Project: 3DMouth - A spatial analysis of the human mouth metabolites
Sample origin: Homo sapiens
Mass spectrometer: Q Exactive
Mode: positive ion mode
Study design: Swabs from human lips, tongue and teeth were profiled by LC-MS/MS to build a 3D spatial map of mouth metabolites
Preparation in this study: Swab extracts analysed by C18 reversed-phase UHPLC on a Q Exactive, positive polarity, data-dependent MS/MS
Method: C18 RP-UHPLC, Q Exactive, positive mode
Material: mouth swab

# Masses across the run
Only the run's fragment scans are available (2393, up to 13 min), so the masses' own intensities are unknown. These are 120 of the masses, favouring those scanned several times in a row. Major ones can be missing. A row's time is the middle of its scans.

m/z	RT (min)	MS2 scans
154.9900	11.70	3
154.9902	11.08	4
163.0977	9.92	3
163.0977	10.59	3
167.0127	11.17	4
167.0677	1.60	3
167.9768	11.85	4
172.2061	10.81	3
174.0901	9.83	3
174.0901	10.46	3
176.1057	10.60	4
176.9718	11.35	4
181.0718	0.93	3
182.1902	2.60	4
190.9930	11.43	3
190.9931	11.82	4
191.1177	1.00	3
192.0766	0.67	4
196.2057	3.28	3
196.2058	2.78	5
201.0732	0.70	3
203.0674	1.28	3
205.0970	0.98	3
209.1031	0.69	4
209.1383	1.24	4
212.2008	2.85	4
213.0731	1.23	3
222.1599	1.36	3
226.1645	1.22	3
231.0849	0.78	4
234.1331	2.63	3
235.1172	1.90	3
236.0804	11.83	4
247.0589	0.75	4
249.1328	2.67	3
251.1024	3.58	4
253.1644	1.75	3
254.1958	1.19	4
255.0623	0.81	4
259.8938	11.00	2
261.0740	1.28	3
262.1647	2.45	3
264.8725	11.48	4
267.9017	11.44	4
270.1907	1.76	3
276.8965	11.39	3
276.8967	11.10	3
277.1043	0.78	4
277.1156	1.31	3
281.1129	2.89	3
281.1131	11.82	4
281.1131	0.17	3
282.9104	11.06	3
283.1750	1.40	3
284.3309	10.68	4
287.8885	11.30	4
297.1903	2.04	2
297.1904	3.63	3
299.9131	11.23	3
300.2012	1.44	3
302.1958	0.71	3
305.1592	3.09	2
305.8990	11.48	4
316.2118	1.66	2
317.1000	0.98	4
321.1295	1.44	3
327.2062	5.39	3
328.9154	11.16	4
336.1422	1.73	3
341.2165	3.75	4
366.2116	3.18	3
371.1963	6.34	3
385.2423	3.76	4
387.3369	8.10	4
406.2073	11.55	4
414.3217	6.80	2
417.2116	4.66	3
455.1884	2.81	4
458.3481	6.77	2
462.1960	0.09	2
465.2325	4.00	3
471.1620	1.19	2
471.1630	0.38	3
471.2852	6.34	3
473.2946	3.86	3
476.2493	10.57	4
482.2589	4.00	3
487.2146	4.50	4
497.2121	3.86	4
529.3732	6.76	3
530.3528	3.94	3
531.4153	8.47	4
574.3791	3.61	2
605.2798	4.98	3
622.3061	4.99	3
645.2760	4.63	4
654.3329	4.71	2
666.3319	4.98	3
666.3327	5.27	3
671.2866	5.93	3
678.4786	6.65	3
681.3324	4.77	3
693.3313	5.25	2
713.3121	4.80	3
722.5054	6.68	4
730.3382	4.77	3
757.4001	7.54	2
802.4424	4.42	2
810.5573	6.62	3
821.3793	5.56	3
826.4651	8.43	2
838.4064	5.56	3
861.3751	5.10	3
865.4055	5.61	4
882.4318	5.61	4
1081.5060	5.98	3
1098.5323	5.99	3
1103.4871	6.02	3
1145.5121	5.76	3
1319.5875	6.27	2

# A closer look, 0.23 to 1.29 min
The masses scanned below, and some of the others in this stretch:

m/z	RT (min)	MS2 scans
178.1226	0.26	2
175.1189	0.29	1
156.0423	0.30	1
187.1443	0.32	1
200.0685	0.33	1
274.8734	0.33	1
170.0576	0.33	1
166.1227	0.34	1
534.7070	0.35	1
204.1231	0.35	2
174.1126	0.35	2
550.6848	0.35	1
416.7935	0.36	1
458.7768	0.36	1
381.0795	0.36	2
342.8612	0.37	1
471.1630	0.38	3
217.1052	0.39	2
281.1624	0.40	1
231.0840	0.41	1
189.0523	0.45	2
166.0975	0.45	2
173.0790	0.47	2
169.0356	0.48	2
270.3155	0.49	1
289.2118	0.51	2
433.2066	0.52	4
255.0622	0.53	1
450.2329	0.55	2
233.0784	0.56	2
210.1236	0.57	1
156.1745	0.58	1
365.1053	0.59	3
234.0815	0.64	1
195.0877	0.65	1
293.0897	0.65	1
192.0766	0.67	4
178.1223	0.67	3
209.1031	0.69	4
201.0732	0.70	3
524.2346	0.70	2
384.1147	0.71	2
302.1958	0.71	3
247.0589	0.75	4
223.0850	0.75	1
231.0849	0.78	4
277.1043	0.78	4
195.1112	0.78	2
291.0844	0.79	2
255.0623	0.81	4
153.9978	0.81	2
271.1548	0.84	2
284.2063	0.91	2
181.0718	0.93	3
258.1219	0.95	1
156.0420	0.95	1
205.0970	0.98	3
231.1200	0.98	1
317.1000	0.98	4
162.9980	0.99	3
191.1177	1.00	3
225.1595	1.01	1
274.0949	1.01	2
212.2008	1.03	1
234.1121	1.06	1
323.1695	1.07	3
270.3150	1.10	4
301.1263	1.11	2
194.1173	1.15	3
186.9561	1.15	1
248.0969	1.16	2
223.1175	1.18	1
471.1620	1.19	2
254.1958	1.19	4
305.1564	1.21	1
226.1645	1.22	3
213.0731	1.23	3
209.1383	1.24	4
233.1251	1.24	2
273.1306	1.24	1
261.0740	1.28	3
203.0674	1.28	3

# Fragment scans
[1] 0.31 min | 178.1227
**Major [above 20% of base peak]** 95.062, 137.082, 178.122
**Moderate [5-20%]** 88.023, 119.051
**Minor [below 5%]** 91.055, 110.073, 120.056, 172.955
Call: Composition C11H16NO+; not identified further. This scan alone may not settle the call. Estimated probability 0.94.
Peak formulas, by exact mass:
- 178.122 C11H16NO+ precursor
- 119.051 C8H7O+ (loss of C3H9N)
Candidates for C11H16NO [M]+, with the chance of each:
- (2-formylphenyl)methyl-trimethylazanium, C[N+](C)(C)Cc1ccccc1C=O: 27%
- trimethyl-(4-methylbenzoyl)azanium, Cc1ccc(C(=O)[N+](C)(C)C)cc1: 7%
- (4-formylphenyl)methyl-trimethylazanium, C[N+](C)(C)Cc1ccc(C=O)cc1: 5%
- [(E)-2-(4-hydroxyphenyl)ethenyl]-trimethylazanium, C[N+](C)(C)C=Cc1ccc(O)cc1: 4%
- (3-formylphenyl)methyl-trimethylazanium, C[N+](C)(C)Cc1cccc(C=O)c1: 3%
- something else: 54%

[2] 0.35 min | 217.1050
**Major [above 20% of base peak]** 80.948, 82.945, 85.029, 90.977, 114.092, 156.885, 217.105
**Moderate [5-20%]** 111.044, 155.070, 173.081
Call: [M+Na]+ of C9H14N4O; best candidate, uncertain: Azimexon, CC(C)(N1CC1C#N)N1CC1C(N)=O. This scan alone may not settle the call. Estimated probability 0.56.
Peak formulas, by exact mass:
- 217.105 C9H14N4NaO+ precursor
- 114.092 C6H12NO+
Candidates for C9H14N4O [M+Na]+, with the chance of each:
- Azimexon, CC(C)(N1CC1C#N)N1CC1C(N)=O: 56%
- something else: 44%

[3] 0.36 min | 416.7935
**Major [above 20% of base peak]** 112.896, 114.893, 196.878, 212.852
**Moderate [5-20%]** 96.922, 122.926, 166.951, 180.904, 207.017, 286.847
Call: Reads as inorganic or metal-containing ion. Estimated probability 0.80.

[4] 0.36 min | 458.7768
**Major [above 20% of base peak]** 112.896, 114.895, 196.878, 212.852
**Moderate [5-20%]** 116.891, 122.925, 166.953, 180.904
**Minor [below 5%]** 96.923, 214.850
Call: Reads as inorganic or metal-containing ion. Estimated probability 0.80.

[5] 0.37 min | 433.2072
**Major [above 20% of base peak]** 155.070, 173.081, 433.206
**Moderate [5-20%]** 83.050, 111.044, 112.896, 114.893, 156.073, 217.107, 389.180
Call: [M+H]+ of C20H32O10; best candidate, uncertain: 1,4,7,14,17,20-hexaoxacyclohexacosane-8,13,21,26-tetrone, O=C1CCCCC(=O)OCCOCCOC(=O)CCCCC(=O)OCCOCCO1. Estimated probability 0.65.
Peak formulas, by exact mass:
- 433.206 C20H33O10+ precursor
- 389.180 C18H29O9+ (loss of C2H4O)
- 217.107 C10H17O5+
- 111.044 C6H7O2+
- 83.050 C5H7O+
Candidates for C20H32O10 [M+H]+, with the chance of each:
- 1,4,7,14,17,20-hexaoxacyclohexacosane-8,13,21,26-tetrone, O=C1CCCCC(=O)OCCOCCOC(=O)CCCCC(=O)OCCOCCO1: 65%
- something else: 35%

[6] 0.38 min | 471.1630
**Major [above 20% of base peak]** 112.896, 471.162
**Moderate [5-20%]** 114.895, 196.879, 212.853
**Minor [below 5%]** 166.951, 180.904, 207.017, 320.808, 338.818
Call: Ion formula probably C20H32KO10+. Another ion of the same compound would help confirm this.

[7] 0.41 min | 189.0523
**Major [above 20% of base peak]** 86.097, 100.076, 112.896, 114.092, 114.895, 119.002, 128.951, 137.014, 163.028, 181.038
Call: No confident formula. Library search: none.

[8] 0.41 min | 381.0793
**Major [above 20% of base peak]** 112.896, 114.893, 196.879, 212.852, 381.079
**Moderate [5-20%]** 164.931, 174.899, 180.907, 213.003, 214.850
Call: Reads as inorganic or metal-containing ion. Estimated probability 0.80.

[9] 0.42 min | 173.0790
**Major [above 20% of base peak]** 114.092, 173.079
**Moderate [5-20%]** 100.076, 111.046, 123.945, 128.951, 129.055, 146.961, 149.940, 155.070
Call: No confident formula. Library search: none.

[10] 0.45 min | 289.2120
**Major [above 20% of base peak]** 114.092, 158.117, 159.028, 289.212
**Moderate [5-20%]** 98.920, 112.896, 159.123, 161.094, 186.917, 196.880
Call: Likely formula C14H28N2O4 ([M+H]+, ion C14H29N2O4+). Estimated probability 0.79.
Peak formulas, by exact mass:
- 289.212 C14H29N2O4+ precursor
- 161.094 C6H13N2O3+
- 158.117 C8H16NO2+
- 114.092 C6H12NO+

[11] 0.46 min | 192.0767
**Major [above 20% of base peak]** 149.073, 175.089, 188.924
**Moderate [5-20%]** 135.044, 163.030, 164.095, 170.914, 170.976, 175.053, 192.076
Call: Composition C9H10N3O2+; not identified further. This scan alone may not settle the call. Some main peaks are unassigned, so the spectrum may be mixed.

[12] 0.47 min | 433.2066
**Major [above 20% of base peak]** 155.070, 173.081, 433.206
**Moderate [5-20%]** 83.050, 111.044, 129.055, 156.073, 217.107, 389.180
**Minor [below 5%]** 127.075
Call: [M+H]+ of C20H32O10; best candidate, uncertain: 1,4,7,14,17,20-hexaoxacyclohexacosane-8,13,21,26-tetrone, O=C1CCCCC(=O)OCCOCCOC(=O)CCCCC(=O)OCCOCCO1. Estimated probability 0.67. Likely class: Carboxylic acids and derivatives.
Peak formulas, by exact mass:
- 433.206 C20H33O10+ precursor
- 389.180 C18H29O9+ (loss of C2H4O)
- 217.107 C10H17O5+
- 129.055 C6H9O3+
- 127.075 C7H11O2+
- 111.044 C6H7O2+
- 83.050 C5H7O+
Candidates for C20H32O10 [M+H]+, with the chance of each:
- 1,4,7,14,17,20-hexaoxacyclohexacosane-8,13,21,26-tetrone, O=C1CCCCC(=O)OCCOCCOC(=O)CCCCC(=O)OCCOCCO1: 67%
- something else: 33%

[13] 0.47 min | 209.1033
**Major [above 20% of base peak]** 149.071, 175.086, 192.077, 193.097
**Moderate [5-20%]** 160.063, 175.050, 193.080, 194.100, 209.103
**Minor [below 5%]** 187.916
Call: Likely formula C9H12N4O2 ([M+H]+, ion C9H13N4O2+). Some main peaks are unassigned, so the spectrum may be mixed.

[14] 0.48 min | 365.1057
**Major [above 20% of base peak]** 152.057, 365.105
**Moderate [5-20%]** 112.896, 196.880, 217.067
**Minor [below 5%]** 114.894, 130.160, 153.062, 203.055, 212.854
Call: Composition C12H22NaO11+; not identified further. This scan alone may not settle the call.

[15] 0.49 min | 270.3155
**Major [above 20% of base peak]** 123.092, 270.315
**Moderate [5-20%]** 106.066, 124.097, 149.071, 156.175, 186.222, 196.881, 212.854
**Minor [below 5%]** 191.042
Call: Ion formula probably C18H40N+. This scan alone may not settle the call.

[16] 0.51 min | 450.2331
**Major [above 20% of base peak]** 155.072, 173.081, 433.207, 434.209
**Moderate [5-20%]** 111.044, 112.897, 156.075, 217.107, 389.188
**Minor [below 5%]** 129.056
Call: Likely 1,4,7,14,17,20-hexaoxacyclohexacosane-8,13,21,26-tetrone, O=C1CCCCC(=O)OCCOCCOC(=O)CCCCC(=O)OCCOCCO1 (C20H32O10, [M+NH4]+). Estimated probability 0.73. Likely class: Carboxylic acids and derivatives.
Peak formulas, by exact mass:
- 433.207 C20H33O10+ (loss of NH3)
- 217.107 C10H17O5+
- 111.044 C6H7O2+
Candidates for C20H32O10 [M+NH4]+, with the chance of each:
- 1,4,7,14,17,20-hexaoxacyclohexacosane-8,13,21,26-tetrone, O=C1CCCCC(=O)OCCOCCOC(=O)CCCCC(=O)OCCOCCO1: 73%
- something else: 27%

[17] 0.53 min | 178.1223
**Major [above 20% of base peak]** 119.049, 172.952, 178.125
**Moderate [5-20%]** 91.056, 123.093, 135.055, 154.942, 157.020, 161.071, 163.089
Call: Ion formula probably C11H16NO+.

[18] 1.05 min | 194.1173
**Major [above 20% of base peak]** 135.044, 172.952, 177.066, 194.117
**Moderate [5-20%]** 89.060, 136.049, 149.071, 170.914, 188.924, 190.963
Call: Composition C11H16NO2+; not identified further.

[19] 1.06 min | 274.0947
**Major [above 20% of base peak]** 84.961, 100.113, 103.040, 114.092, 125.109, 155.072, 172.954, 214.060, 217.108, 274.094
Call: Fragments with one fitting formula: 125.109 C7H13N2+, 100.113 C6H14N+. Ranked ion formulas (unconfirmed): C10H17N3O4P+, score 0.10. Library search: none.

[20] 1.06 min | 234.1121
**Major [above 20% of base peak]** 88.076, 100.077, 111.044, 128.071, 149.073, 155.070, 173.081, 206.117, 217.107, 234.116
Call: Neutral losses: CO to 206.117. Ranked ion formulas (unconfirmed): C13H16NO3+, score 0.71. Top candidate: [M+H]+ of C13H15NO3. If C13H16NO3+: assigned product ions: 206.117 C12H16NO2+, 128.071 C6H10NO2+, 111.044 C6H7O2+, 100.077 C5H10NO+, 88.076 C4H10NO+. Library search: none.

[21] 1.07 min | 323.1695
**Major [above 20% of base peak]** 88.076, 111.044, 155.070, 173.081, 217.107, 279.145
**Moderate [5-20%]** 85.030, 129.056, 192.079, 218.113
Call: Ion formula probably C14H27O8+. Estimated probability 0.89.
Peak formulas, by exact mass:
- 279.145 C12H23O7+ (loss of C2H4O)
- 217.107 C10H17O5+
- 129.056 C6H9O3+
- 111.044 C6H7O2+
- 85.030 C4H5O2+

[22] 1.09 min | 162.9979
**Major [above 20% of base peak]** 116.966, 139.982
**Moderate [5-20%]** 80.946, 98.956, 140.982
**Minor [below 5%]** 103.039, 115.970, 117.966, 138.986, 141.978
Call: Reads as inorganic or metal-containing ion. Estimated probability 0.80.

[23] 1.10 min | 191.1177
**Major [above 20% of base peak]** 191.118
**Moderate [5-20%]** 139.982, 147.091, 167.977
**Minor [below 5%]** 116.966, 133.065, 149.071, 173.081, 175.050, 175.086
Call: Ion formula probably C11H15N2O+. This scan alone may not settle the call.

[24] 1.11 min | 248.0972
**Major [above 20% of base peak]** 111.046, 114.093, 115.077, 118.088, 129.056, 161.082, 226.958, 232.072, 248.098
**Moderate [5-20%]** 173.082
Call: Ion formula probably C12H16NaO4+. What was isolated is the M+1 isotope of that ion. Estimated probability 0.53.

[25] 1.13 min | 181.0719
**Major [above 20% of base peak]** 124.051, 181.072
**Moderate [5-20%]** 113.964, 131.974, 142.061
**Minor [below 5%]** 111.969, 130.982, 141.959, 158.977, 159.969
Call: Tentatively Theophylline, Cn1c(=O)c2[nH]cnc2n(C)c1=O or a related isomer (C7H8N4O2, [M+H]+).

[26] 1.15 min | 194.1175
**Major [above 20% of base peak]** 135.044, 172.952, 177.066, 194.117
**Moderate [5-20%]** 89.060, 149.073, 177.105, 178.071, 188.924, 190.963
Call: Composition C11H16NO2+; not identified further.

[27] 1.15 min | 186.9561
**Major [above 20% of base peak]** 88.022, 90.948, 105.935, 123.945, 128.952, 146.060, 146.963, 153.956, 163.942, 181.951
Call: Reads as inorganic or metal-containing ion. Estimated probability 0.80.

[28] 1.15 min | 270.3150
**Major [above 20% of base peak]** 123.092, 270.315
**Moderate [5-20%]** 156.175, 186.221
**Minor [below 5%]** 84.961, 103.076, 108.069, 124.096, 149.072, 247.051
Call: Ion formula probably C18H40N+. This scan alone may not settle the call.

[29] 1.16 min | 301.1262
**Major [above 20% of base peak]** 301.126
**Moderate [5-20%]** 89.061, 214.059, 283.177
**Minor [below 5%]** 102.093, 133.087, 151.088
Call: Likely formula C13H18N4O3 ([M+Na]+, ion C13H18N4NaO3+). Another ion of the same compound would help confirm this. Estimated probability 0.80.
Peak formulas, by exact mass:
- 301.126 C13H18N4NaO3+ precursor
- 151.088 C8H11N2O+
- 102.093 C5H12NO+

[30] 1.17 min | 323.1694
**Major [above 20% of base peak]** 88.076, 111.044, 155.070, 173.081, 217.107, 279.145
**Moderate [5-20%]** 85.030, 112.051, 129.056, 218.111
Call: Ion formula probably C14H27O8+. Estimated probability 0.89.
Peak formulas, by exact mass:
- 279.145 C12H23O7+ (loss of C2H4O)
- 217.107 C10H17O5+
- 129.056 C6H9O3+
- 111.044 C6H7O2+
- 85.030 C4H5O2+

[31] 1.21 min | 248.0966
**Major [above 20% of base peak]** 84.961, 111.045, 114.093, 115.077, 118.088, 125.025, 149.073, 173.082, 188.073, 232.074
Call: Fragments with one fitting formula: 118.088 C5H12NO2+. Ranked ion formulas (unconfirmed): C10H18NO4S+, score 0.19. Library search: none.

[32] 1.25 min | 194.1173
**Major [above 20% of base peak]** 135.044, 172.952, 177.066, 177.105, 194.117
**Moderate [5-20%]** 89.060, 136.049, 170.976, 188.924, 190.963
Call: Composition C11H16NO2+; not identified further.

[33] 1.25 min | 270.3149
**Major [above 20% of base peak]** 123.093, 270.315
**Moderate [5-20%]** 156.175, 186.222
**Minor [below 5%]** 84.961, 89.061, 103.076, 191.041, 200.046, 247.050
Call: Ion formula probably C18H40N+. This scan alone may not settle the call.

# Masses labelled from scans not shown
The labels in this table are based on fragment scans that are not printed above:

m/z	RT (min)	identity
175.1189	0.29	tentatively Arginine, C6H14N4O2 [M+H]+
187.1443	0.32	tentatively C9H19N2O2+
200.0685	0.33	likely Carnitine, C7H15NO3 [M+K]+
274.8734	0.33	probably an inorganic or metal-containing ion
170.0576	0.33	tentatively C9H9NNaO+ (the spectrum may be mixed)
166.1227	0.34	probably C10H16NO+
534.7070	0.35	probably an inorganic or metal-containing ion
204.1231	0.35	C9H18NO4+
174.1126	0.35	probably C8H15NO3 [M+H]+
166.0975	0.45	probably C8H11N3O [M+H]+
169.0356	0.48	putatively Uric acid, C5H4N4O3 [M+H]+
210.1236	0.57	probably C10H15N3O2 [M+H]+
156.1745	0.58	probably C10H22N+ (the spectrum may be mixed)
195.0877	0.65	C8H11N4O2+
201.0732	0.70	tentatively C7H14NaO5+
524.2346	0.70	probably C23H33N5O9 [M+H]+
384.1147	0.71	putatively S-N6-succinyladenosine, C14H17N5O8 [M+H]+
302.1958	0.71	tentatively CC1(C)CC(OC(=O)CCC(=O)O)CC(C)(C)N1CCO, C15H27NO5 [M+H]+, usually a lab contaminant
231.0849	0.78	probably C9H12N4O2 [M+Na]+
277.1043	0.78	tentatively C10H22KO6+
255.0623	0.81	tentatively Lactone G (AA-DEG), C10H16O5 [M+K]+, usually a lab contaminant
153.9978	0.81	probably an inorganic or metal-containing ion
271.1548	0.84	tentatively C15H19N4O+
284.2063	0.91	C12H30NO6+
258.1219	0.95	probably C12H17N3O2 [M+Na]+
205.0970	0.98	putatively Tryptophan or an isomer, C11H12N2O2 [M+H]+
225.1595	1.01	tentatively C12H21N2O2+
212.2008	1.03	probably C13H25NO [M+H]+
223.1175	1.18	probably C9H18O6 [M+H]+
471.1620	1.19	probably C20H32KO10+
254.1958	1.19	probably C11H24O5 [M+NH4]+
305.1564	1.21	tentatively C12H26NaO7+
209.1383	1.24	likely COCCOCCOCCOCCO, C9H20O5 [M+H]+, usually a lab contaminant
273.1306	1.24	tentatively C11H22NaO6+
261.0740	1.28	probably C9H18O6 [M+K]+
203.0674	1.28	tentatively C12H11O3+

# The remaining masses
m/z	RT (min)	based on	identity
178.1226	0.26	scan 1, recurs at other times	probably C11H16NO+ (perhaps background, or a peak's tail)
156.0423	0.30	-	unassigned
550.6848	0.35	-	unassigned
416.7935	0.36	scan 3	probably an inorganic or metal-containing ion
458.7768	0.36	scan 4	probably an inorganic or metal-containing ion
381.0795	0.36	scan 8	probably an inorganic or metal-containing ion
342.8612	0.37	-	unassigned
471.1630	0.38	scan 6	tentatively C20H32KO10+
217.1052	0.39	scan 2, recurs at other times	tentatively Azimexon, C9H14N4O [M+Na]+ (perhaps background, or a peak's tail)
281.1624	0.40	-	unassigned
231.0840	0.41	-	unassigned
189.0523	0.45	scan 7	unassigned
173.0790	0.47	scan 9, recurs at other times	unassigned (perhaps background, or a peak's tail)
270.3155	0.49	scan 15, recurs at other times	tentatively C18H40N+ (perhaps background, or a peak's tail)
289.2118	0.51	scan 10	probably C14H28N2O4 [M+H]+
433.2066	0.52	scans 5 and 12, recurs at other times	tentatively 1,4,7,14,17,20-hexaoxacyclohexacosane-8,13,21,26-tetrone, C20H32O10 [M+H]+, usually a lab contaminant (perhaps background, or a peak's tail)
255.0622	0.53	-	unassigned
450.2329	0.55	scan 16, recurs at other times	likely 1,4,7,14,17,20-hexaoxacyclohexacosane-8,13,21,26-tetrone, C20H32O10 [M+NH4]+, usually a lab contaminant (perhaps background, or a peak's tail)
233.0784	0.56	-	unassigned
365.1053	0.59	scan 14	probably C12H22NaO11+
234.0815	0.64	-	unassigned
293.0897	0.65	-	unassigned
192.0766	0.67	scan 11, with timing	probably [M+H-NH3]+ of the molecule that gives 209.1031 (C9H12N4O2)
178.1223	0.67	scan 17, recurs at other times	tentatively C11H16NO+ (perhaps background, or a peak's tail)
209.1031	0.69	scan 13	probably C9H12N4O2 [M+H]+ (the spectrum may be mixed)
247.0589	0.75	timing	probably [M+K]+ of the molecule that gives 209.1031 (C9H12N4O2)
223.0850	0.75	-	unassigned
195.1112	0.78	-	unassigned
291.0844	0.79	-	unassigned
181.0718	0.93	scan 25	tentatively Theophylline or an isomer, C7H8N4O2 [M+H]+
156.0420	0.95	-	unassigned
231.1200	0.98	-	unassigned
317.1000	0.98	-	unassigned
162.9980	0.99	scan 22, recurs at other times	probably an inorganic or metal-containing ion (perhaps background, or a peak's tail)
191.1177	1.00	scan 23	tentatively C11H15N2O+
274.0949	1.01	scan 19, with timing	probably [M+K]+ of the molecule that gives 258.1219 (C12H17N3O2)
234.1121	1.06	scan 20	unassigned
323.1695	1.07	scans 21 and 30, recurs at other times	tentatively C14H27O8+ (perhaps background, or a peak's tail)
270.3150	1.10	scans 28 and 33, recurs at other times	tentatively C18H40N+ (perhaps background, or a peak's tail)
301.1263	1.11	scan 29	probably C13H18N4O3 [M+Na]+
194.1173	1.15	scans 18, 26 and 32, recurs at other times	probably C11H16NO2+ (perhaps background, or a peak's tail)
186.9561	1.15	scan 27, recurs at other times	probably an inorganic or metal-containing ion (perhaps background, or a peak's tail)
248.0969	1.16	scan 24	perhaps an isotope peak of C12H16NaO4+
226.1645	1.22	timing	probably [M+NH4]+ of the molecule that gives 209.1383 (likely COCCOCCOCCOCCO), usually a lab contaminant
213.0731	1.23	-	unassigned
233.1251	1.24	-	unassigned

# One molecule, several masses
- At 0.69 min, 3 masses probably come from one molecule, C9H12N4O2: 209.1031 [M+H]+, 247.0589 [M+K]+ and 192.0766 [M+H-NH3]+.
- At 0.95 min, 2 masses probably come from one molecule, C12H17N3O2: 258.1219 [M+Na]+ and 274.0949 [M+K]+.
- At 1.24 min, 2 masses probably come from one molecule, likely COCCOCCOCCOCCO (C9H20O5), usually a lab contaminant: 209.1383 [M+H]+ and 226.1645 [M+NH4]+.